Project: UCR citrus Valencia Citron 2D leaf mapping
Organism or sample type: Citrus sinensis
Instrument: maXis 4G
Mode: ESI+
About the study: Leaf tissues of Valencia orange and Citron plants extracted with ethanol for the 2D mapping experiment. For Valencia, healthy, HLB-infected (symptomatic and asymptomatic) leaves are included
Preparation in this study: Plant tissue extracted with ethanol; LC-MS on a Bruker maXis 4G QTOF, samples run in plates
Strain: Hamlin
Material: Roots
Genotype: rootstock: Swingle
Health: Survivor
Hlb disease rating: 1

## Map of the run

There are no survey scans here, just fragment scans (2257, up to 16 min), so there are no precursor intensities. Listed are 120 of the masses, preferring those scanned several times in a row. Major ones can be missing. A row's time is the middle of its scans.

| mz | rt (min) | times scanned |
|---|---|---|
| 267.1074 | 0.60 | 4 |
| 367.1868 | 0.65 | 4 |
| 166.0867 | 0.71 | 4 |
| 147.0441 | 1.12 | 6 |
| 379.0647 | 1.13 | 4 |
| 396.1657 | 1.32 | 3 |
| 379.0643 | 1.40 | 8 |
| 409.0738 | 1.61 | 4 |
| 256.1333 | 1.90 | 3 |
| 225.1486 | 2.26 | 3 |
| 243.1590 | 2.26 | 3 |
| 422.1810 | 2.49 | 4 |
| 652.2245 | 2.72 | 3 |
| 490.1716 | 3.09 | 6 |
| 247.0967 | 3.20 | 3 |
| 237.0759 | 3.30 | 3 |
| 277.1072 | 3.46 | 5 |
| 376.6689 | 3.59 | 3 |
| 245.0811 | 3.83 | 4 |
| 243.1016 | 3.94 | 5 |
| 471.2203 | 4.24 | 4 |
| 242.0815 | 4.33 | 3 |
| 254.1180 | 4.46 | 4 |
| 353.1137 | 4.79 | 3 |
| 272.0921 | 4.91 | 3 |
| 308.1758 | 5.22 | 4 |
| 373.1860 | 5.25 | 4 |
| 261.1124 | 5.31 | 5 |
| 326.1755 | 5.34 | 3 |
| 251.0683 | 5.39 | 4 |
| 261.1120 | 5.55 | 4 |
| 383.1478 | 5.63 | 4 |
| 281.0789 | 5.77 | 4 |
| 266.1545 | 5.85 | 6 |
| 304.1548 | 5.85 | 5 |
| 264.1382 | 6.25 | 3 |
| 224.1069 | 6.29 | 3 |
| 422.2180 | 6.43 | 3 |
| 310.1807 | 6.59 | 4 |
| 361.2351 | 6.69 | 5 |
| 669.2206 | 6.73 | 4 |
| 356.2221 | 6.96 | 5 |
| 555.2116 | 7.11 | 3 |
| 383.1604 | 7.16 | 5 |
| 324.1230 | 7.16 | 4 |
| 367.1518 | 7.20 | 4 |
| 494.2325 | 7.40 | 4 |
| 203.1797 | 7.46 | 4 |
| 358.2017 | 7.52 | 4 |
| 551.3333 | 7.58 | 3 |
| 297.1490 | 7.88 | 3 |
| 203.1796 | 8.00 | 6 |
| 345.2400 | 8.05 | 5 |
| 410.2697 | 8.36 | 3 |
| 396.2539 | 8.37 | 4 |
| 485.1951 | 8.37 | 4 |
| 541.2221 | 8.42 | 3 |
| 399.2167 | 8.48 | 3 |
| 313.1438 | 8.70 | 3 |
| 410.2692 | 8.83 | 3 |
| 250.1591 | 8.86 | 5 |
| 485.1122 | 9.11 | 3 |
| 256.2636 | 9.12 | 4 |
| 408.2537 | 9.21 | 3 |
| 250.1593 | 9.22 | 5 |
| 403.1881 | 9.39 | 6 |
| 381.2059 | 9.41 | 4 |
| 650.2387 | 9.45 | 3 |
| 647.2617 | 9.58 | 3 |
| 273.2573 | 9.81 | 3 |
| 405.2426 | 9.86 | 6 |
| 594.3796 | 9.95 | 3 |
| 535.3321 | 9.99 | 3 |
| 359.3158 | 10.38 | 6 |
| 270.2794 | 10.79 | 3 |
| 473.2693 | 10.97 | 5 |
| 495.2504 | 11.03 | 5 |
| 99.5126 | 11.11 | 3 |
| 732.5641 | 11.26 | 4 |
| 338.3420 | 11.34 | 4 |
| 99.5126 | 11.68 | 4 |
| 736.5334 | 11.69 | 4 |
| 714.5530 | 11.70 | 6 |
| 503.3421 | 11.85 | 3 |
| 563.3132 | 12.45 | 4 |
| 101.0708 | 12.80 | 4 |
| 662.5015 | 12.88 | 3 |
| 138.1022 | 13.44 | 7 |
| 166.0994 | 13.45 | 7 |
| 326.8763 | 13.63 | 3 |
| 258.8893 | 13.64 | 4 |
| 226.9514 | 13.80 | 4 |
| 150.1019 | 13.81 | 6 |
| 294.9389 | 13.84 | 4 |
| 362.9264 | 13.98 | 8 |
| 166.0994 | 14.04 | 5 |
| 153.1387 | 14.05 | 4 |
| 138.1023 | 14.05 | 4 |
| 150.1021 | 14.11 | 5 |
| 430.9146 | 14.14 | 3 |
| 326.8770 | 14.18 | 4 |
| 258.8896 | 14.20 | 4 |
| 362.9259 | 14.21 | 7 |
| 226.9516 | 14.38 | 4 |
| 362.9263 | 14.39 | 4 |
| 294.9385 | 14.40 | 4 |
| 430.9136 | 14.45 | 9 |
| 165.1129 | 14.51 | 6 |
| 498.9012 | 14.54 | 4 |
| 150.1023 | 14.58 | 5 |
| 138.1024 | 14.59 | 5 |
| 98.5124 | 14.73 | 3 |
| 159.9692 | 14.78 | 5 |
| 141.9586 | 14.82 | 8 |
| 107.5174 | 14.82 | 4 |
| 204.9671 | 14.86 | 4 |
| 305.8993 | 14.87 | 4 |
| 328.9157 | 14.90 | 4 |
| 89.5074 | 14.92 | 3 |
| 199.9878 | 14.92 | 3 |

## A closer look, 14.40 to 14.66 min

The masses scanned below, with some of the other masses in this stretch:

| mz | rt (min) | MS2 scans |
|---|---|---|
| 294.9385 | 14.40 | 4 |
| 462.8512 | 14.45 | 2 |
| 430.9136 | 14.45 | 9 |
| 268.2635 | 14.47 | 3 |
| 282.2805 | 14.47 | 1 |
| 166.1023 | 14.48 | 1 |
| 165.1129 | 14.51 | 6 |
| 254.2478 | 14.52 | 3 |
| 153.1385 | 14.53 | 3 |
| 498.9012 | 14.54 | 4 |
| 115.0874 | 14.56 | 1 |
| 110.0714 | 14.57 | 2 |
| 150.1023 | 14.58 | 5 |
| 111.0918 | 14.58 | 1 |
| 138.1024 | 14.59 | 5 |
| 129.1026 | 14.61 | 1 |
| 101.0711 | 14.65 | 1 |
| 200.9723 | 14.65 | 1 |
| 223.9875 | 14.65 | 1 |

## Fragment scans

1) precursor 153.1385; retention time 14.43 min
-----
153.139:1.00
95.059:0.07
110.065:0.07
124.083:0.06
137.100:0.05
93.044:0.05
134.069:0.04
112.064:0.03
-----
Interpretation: Best ion formula, uncertain: C9H17N2+. This scan alone may not settle the call.

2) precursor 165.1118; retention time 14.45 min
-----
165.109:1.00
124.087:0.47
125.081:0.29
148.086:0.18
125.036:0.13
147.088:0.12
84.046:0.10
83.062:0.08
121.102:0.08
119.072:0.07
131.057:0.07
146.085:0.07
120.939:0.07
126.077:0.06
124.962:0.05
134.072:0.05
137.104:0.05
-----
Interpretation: Mass differences fit NH3 to 148.086. By mass alone: 83.062 C4H7N2+. No confident formula. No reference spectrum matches.

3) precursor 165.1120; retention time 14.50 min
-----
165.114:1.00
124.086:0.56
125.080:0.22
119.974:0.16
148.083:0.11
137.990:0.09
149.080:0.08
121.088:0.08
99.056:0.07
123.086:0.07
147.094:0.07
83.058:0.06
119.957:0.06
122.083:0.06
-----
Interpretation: Composition C8H13N4+; not identified further. This scan alone may not settle the call.

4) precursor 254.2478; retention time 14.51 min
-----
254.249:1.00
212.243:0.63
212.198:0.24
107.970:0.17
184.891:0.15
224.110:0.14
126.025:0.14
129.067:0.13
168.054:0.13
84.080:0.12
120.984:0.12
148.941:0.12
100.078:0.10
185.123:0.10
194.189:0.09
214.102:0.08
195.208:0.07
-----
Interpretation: Composition C16H32NO+; not identified further. This scan alone may not settle the call. Some main peaks are unassigned, so the spectrum may be mixed.

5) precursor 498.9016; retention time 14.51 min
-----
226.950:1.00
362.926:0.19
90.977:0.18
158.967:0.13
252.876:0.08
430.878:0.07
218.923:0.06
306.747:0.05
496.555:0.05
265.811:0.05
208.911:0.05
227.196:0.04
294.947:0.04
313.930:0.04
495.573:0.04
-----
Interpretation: Likely salt cluster ion. This scan alone may not settle the call.

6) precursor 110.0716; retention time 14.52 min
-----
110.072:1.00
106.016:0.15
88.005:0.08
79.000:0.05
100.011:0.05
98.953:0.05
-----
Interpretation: Composition C5H8N3+; not identified further. This scan alone may not settle the call.

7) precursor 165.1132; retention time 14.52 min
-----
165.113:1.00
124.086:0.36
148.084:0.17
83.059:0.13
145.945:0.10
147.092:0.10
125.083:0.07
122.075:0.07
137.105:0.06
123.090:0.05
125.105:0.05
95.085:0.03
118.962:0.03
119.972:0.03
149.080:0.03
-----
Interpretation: Composition C8H13N4+; not identified further. This scan alone may not settle the call.

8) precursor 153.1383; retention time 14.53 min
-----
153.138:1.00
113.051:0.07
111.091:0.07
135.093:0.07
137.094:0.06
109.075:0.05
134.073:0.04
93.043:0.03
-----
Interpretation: Best ion formula, uncertain: C9H17N2+.

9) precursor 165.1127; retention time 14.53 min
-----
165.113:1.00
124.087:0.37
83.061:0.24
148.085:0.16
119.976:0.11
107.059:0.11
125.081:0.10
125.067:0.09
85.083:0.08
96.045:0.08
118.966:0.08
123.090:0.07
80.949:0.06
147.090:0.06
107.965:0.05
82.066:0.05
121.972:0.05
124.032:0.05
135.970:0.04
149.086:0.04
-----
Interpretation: Best ion formula, uncertain: C8H13N4+. This scan alone may not settle the call.

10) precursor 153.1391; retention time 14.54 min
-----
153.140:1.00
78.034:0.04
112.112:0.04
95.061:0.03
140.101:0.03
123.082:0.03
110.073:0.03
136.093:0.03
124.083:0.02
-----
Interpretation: Best ion formula, uncertain: C9H17N2+.

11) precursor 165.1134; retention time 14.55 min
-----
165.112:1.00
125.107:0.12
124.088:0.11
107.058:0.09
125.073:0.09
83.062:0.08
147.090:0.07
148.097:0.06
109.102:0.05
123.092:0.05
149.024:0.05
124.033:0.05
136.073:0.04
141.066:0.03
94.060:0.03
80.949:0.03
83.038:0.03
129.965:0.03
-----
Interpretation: Composition C8H13N4+; not identified further. This scan alone may not settle the call.

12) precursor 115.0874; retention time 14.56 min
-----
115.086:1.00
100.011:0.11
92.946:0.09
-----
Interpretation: Composition C5H11N2O+; not identified further. This scan alone may not settle the call.

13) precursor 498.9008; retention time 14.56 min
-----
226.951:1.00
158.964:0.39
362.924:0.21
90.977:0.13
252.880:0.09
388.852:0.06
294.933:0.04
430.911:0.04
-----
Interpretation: Likely salt cluster ion.

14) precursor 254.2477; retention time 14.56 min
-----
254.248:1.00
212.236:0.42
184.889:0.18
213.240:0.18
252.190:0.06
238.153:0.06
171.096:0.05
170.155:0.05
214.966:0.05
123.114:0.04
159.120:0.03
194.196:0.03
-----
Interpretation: Best ion formula, uncertain: C16H32NO+.

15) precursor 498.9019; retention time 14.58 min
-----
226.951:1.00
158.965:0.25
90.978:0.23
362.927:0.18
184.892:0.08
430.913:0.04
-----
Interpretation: Likely salt cluster ion.

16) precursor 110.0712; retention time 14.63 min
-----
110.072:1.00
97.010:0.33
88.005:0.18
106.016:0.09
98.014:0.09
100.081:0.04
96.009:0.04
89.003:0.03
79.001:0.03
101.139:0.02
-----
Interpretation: Composition C5H8N3+; not identified further. This scan alone may not settle the call.

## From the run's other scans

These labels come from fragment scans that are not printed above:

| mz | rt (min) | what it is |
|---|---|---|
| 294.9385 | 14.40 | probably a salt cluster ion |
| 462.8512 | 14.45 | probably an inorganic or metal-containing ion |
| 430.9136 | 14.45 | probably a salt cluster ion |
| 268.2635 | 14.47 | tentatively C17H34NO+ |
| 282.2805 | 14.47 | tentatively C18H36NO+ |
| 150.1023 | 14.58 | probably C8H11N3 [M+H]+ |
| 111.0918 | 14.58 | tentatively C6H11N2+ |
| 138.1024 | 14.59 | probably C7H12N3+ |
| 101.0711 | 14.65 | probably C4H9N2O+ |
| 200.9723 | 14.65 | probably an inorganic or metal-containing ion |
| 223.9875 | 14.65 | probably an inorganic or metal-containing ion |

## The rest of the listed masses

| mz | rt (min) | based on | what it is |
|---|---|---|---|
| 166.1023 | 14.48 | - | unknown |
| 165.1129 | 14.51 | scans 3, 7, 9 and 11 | probably C8H13N4+ |
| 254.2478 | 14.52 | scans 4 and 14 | probably C16H32NO+ (the spectrum may be mixed) |
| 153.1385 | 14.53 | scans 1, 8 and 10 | tentatively C9H17N2+ |
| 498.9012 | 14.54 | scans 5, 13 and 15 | probably a salt cluster ion |
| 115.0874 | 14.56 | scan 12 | probably C5H11N2O+ |
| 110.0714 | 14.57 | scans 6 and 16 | probably C5H8N3+ |
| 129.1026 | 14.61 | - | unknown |